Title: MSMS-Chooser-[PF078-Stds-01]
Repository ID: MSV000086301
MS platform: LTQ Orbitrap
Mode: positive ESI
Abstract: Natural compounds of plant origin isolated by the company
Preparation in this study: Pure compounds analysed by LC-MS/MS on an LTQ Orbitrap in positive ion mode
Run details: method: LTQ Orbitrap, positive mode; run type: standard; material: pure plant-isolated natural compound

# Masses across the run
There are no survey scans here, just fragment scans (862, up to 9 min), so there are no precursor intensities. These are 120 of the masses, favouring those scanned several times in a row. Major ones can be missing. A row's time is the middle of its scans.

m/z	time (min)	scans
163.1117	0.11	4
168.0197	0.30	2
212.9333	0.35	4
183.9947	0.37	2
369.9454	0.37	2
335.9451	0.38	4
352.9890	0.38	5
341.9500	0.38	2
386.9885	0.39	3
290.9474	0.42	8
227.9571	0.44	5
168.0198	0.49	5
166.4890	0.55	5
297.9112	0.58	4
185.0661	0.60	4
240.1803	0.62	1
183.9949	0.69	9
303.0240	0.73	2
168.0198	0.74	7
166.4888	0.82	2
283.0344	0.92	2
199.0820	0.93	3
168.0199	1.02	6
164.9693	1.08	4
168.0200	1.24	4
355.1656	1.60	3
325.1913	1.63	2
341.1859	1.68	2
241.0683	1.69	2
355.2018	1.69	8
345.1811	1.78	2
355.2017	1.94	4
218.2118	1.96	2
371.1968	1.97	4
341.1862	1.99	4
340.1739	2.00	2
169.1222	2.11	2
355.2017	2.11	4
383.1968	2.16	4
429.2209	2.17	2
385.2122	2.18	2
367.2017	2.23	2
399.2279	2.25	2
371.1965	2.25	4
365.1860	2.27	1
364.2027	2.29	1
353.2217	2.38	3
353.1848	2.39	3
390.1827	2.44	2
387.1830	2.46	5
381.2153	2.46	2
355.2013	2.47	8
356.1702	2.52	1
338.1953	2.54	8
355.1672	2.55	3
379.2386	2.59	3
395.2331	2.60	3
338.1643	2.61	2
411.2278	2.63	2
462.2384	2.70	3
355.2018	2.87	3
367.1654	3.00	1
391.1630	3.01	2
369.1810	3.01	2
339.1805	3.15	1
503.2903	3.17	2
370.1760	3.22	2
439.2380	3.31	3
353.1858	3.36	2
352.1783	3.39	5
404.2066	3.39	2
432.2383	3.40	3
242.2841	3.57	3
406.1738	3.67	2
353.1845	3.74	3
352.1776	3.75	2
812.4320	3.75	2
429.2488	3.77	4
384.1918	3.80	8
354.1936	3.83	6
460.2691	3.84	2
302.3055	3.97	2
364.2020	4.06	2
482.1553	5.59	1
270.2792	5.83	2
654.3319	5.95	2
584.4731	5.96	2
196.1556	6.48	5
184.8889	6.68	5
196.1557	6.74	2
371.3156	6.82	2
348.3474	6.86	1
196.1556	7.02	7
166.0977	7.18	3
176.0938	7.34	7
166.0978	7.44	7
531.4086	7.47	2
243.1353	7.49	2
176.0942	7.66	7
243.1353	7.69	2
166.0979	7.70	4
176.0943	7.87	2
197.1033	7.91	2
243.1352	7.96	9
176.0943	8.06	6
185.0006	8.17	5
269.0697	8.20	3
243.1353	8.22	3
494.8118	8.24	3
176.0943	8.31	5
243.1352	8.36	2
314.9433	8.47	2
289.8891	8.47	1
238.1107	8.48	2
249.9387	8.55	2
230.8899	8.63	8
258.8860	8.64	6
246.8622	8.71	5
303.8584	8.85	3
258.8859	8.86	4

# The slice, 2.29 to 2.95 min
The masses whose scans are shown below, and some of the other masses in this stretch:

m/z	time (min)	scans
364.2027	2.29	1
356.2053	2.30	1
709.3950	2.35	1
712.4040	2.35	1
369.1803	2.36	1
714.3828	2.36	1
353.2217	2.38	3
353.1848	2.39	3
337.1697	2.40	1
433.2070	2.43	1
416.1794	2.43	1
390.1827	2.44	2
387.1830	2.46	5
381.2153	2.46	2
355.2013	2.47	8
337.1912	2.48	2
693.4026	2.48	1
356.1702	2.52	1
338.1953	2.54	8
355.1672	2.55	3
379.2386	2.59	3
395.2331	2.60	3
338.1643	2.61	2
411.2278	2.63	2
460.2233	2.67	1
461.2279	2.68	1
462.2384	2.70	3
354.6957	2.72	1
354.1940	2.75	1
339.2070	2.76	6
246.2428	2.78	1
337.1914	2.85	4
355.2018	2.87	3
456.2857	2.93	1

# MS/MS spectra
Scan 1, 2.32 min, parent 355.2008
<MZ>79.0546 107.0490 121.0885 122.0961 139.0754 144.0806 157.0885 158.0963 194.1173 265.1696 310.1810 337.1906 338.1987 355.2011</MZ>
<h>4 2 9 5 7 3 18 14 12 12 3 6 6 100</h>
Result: Mass differences fit H2O to 337.1906. Assigned product ions: 265.1696 C18H21N2+, 194.1173 C11H16NO2+, 158.0963 C11H12N+. Best ion formula, uncertain: C21H27N2O3+.

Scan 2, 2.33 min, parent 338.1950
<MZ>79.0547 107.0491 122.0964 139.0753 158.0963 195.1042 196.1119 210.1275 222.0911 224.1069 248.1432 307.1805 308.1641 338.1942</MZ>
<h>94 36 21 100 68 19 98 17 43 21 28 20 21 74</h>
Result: Best ion formula, uncertain: C21H25N2O2+. The selected precursor is its M+1 isotope peak.

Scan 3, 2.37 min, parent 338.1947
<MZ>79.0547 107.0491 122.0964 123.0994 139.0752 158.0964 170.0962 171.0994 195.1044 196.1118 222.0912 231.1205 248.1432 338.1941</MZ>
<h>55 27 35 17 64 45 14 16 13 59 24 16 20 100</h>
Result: Fragments with one fitting formula: 170.0962 C12H12N+, 158.0964 C11H12N+, 122.0964 C8H12N+, 79.0547 C6H7+. No confident formula. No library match.

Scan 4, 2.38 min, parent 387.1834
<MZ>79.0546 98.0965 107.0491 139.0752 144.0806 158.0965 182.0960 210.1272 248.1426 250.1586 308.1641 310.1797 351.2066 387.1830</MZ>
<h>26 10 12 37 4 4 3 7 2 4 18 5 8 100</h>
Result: Mass differences fit HCl to 351.2066. Fragments with one fitting formula: 158.0965 C11H12N+, 144.0806 C10H10N+, 98.0965 C6H12N+, 79.0546 C6H7+. Ranked ion formulas (unconfirmed): C22H28ClN2O2+ 0.27. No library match.

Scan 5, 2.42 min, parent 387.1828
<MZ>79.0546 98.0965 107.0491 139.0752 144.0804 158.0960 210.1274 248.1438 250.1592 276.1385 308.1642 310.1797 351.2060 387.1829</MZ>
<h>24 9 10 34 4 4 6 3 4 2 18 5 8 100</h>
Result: Mass differences fit HCl to 351.2060. Fragments with one fitting formula: 158.0960 C11H12N+, 144.0804 C10H10N+, 98.0965 C6H12N+, 79.0546 C6H7+. Ranked ion formulas (unconfirmed): C22H28ClN2O2+ 0.22. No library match.

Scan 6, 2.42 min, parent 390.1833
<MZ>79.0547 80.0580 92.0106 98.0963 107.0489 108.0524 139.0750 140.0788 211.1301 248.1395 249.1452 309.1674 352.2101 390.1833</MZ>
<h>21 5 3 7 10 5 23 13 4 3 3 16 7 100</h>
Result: Fragments with one fitting formula: 98.0963 C6H12N+, 79.0547 C6H7+. No confident formula. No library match.

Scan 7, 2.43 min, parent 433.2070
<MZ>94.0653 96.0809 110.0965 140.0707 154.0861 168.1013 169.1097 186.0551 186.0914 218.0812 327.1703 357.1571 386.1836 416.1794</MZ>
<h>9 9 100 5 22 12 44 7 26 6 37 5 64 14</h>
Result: Mass differences fit NH3 to 416.1794. Fragments with one fitting formula: 110.0965 C7H12N+, 96.0809 C6H10N+, 94.0653 C6H8N+. Ranked ion formulas (unconfirmed): C21H29N4O6+ 0.39. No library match.

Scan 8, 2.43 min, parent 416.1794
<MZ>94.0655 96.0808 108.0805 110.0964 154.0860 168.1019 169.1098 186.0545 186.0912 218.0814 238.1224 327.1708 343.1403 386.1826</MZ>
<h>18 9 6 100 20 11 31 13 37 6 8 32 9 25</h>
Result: Fragments with one fitting formula: 110.0964 C7H12N+, 108.0805 C7H10N+, 96.0808 C6H10N+, 94.0655 C6H8N+. No confident formula. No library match.

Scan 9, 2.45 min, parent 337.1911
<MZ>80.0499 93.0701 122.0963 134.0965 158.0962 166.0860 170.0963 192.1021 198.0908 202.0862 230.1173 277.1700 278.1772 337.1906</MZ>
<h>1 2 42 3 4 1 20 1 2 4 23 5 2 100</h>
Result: Mass differences fit C2H4O2 to 277.1700. Fragments: 230.1173 C14H16NO2+, 170.0963 C12H12N+, 122.0963 C8H12N+. Best ion formula, uncertain: C21H25N2O2+.

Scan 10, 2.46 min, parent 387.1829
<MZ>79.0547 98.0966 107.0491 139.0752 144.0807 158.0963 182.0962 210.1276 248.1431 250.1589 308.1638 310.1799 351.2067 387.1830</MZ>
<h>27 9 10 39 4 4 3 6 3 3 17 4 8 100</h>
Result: Mass differences fit HCl to 351.2067. Fragments with one fitting formula: 158.0963 C11H12N+, 144.0807 C10H10N+, 98.0966 C6H12N+, 79.0547 C6H7+. Ranked ion formulas (unconfirmed): C22H28ClN2O2+ 0.23. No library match.

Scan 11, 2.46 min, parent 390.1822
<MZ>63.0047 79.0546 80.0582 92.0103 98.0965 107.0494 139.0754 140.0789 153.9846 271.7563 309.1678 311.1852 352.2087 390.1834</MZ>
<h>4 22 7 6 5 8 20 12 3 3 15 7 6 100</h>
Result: Fragments with one fitting formula: 98.0965 C6H12N+, 79.0546 C6H7+. No confident formula. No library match.

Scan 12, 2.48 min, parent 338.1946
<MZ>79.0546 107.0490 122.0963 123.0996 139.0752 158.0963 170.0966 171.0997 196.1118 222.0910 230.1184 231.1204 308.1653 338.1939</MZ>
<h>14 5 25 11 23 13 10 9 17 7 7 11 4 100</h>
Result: Fragments with one fitting formula: 170.0966 C12H12N+, 158.0963 C11H12N+, 122.0963 C8H12N+, 79.0546 C6H7+. No confident formula. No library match.

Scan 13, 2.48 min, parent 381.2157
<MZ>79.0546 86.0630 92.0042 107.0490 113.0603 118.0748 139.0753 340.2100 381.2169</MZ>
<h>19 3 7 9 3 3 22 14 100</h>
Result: Fragments with one fitting formula: 113.0603 C6H9O2+, 79.0546 C6H7+. No confident formula. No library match.

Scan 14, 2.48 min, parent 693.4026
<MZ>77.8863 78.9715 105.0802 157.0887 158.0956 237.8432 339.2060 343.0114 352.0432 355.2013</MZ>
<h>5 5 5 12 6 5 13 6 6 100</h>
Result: Peaks explained: 355.2013 C21H27N2O3+, 339.2060 C21H27N2O2+, 158.0956 C11H12N+. Best ion formula, uncertain: C42H53N4O5+.

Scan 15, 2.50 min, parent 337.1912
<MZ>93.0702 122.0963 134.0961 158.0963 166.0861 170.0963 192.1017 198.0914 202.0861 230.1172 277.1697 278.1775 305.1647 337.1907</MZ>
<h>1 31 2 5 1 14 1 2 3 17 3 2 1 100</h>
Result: Mass differences fit C2H4O2 to 277.1697. Assigned product ions: 230.1172 C14H16NO2+, 122.0963 C8H12N+. Best ion formula, uncertain: C21H25N2O2+.

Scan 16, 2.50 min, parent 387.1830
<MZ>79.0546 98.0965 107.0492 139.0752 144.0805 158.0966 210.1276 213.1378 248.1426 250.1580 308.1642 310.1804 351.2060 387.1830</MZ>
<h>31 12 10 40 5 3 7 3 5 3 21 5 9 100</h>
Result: Mass differences fit HCl to 351.2060. Fragments with one fitting formula: 158.0966 C11H12N+, 144.0805 C10H10N+, 98.0965 C6H12N+, 79.0546 C6H7+. Ranked ion formulas (unconfirmed): C22H28ClN2O2+ 0.26. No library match.

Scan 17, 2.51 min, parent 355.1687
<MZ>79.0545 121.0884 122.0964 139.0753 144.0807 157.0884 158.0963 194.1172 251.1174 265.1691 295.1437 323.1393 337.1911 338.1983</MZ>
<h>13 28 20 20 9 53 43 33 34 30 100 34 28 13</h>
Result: Fragments with one fitting formula: 158.0963 C11H12N+, 144.0807 C10H10N+, 122.0964 C8H12N+, 79.0545 C6H7+. No confident formula. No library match.

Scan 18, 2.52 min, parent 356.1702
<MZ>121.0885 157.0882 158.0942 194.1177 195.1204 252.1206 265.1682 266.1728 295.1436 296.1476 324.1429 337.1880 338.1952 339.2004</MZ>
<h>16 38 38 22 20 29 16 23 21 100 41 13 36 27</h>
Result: Mass differences fit CH4O to 324.1429, C2H4O2 to 296.1476, C6H10O5 to 194.1177. Ranked ion formulas (unconfirmed): C17H26NO7+ 0.36. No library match.

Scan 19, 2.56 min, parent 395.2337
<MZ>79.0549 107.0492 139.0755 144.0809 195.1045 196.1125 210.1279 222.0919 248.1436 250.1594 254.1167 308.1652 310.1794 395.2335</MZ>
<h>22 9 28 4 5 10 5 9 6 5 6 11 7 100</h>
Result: Composition C24H31N2O3+; not identified further.

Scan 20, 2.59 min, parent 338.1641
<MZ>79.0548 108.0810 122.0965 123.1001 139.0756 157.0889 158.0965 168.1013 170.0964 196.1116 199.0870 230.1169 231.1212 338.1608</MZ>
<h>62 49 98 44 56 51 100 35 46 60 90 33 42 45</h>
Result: Fragments with one fitting formula: 170.0964 C12H12N+, 158.0965 C11H12N+, 122.0965 C8H12N+, 108.0810 C7H10N+, 79.0548 C6H7+. No confident formula. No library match.

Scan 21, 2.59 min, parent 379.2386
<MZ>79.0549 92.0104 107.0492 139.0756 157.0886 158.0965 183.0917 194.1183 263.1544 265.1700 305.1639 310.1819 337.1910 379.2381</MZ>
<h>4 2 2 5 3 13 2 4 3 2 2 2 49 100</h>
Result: Fragments: 337.1910 C21H25N2O2+, 158.0965 C11H12N+. Composition C24H31N2O2+; not identified further.

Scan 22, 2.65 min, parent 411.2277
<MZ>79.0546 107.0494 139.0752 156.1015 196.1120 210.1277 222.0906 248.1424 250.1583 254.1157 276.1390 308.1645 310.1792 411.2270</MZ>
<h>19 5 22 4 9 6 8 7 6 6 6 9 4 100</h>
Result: Assigned ions: 139.0752 C8H11O2+, 79.0546 C6H7+. Composition C24H31N2O4+; not identified further.

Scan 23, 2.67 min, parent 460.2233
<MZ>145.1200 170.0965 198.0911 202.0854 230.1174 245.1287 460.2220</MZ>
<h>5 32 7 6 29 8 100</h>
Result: Fragment formulas: 230.1174 C14H16NO2+, 170.0965 C12H12N+. Best ion formula, uncertain: C27H30N3O4+.

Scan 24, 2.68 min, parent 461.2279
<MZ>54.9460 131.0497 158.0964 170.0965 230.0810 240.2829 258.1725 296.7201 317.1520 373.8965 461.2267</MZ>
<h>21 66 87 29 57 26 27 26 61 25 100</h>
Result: Fragments with one fitting formula: 170.0965 C12H12N+, 158.0964 C11H12N+. Ranked ion formulas (unconfirmed): C24H33N2O7+ 0.11. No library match.

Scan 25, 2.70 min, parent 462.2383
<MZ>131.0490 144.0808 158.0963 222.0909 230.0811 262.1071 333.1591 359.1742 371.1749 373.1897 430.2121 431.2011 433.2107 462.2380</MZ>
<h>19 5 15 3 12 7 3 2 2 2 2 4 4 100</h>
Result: Assigned ions: 433.2107 C26H29N2O4+, 262.1071 C14H16NO4+, 230.0811 C13H12NO3+, 158.0963 C11H12N+, 144.0808 C10H10N+, 131.0490 C9H7O+. C27H32N3O4+; most likely C27H31N3O4 as [M+H]+. No structure assigned.

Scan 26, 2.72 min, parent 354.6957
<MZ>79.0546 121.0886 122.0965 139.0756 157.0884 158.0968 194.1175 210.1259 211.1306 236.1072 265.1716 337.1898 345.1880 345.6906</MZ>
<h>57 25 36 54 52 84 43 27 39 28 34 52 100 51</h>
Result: Fragments with one fitting formula: 122.0965 C8H12N+, 79.0546 C6H7+. No confident formula. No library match.

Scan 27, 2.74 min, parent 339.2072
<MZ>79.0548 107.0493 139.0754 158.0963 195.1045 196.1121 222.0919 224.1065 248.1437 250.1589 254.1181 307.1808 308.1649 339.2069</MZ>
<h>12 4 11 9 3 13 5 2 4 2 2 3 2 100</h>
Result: Assigned ions: 196.1121 C14H14N+, 79.0548 C6H7+. C21H27N2O2+; most likely C21H26N2O2 as [M+H]+. No structure assigned.
Possible structures for C21H26N2O2 [M+H]+ (probability): 0.05 Talcarpine, CC1OCC2C(CC3c4c(c5ccccc5n4C)CC2N3C)C1C=O | 0.05 CC=C1CN(C)C2Cc3c([nH]c4ccccc34)CCC1C2C(=O)OC (in silico) | 0.90 none of these

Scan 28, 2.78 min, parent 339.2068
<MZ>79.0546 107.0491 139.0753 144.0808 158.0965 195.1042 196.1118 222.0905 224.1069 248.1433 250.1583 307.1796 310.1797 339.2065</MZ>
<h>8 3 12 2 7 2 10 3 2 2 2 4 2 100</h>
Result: Assigned ions: 307.1796 C20H23N2O+, 222.0905 C15H12NO+, 196.1118 C14H14N+, 158.0965 C11H12N+, 139.0753 C8H11O2+, 79.0546 C6H7+. C21H27N2O2+; most likely C21H26N2O2 as [M+H]+. No structure assigned.
Possible structures for C21H26N2O2 [M+H]+ (probability): 0.05 Talcarpine, CC1OCC2C(CC3c4c(c5ccccc5n4C)CC2N3C)C1C=O | 0.05 CC=C1CN(C)C2Cc3c([nH]c4ccccc34)CCC1C2C(=O)OC (in silico) | 0.90 none of these

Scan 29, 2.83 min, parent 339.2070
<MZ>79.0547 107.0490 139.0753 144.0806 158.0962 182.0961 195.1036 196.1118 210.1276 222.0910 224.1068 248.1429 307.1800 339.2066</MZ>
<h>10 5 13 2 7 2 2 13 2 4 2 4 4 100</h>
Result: Assigned product ions: 196.1118 C14H14N+, 139.0753 C8H11O2+, 79.0547 C6H7+. C21H27N2O2+; most likely C21H26N2O2 as [M+H]+. No structure assigned.
Possible structures for C21H26N2O2 [M+H]+ (probability): 0.05 Talcarpine, CC1OCC2C(CC3c4c(c5ccccc5n4C)CC2N3C)C1C=O | 0.05 CC=C1CN(C)C2Cc3c([nH]c4ccccc34)CCC1C2C(=O)OC (in silico) | 0.90 none of these

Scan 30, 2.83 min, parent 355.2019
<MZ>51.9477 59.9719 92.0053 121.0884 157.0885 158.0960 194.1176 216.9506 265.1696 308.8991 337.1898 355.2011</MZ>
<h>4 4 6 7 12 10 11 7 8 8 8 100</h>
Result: Fragment formulas: 337.1898 C21H25N2O2+, 265.1696 C18H21N2+, 194.1176 C11H16NO2+, 158.0960 C11H12N+. Composition C21H27N2O3+; not identified further.

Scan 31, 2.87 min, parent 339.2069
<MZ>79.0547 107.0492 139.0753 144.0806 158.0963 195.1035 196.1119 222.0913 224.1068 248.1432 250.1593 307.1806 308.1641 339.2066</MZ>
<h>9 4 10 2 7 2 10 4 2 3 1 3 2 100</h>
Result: Assigned ions: 222.0913 C15H12NO+, 196.1119 C14H14N+, 158.0963 C11H12N+, 139.0753 C8H11O2+, 107.0492 C7H7O+, 79.0547 C6H7+. C21H27N2O2+; most likely C21H26N2O2 as [M+H]+. No structure assigned.
Possible structures for C21H26N2O2 [M+H]+ (probability): 0.05 Talcarpine, CC1OCC2C(CC3c4c(c5ccccc5n4C)CC2N3C)C1C=O | 0.05 CC=C1CN(C)C2Cc3c([nH]c4ccccc34)CCC1C2C(=O)OC (in silico) | 0.90 none of these

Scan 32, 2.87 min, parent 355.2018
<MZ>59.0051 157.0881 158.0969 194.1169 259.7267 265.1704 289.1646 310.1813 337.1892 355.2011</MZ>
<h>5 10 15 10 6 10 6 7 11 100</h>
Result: Fragments: 337.1892 C21H25N2O2+, 194.1169 C11H16NO2+, 158.0969 C11H12N+. Composition C21H27N2O3+; not identified further.

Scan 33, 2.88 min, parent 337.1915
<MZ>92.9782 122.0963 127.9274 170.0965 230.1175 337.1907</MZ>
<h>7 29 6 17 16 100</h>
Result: Composition C21H25N2O2+; not identified further.

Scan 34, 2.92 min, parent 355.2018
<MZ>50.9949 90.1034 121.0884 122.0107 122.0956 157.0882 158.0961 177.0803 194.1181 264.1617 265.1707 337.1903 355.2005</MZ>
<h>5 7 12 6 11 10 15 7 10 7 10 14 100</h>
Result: Assigned ions: 337.1903 C21H25N2O2+, 265.1707 C18H21N2+, 194.1181 C11H16NO2+, 158.0961 C11H12N+, 122.0956 C8H12N+. Composition C21H27N2O3+; not identified further.

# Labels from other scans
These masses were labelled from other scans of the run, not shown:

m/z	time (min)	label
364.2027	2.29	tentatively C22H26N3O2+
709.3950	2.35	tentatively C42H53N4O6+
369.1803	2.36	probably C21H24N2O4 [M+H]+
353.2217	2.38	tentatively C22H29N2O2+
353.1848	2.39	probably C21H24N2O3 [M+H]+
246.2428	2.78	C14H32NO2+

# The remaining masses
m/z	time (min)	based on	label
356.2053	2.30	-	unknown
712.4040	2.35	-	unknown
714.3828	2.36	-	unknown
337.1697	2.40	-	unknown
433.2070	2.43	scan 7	unknown
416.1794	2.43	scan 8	unknown
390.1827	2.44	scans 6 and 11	unknown
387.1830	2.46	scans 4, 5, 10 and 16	unknown
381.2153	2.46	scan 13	unknown
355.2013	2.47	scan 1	tentatively C21H27N2O3+
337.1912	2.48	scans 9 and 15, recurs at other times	tentatively C21H25N2O2+ (perhaps background, or a peak's tail)
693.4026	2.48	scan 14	tentatively C42H53N4O5+
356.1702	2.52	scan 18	unknown
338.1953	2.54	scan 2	perhaps an isotope peak of C21H25N2O2+
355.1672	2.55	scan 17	unknown
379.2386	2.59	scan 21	C24H31N2O2+
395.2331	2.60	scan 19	C24H31N2O3+
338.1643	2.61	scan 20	unknown
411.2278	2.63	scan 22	C24H31N2O4+
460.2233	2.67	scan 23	tentatively C27H30N3O4+
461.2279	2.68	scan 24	unknown
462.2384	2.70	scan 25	probably C27H31N3O4 [M+H]+
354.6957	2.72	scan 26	unknown
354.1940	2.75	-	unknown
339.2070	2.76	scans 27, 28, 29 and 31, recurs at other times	probably C21H26N2O2 [M+H]+ (perhaps background, or a peak's tail)
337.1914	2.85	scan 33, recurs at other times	C21H25N2O2+ (perhaps background, or a peak's tail)
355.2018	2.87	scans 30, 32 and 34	C21H27N2O3+
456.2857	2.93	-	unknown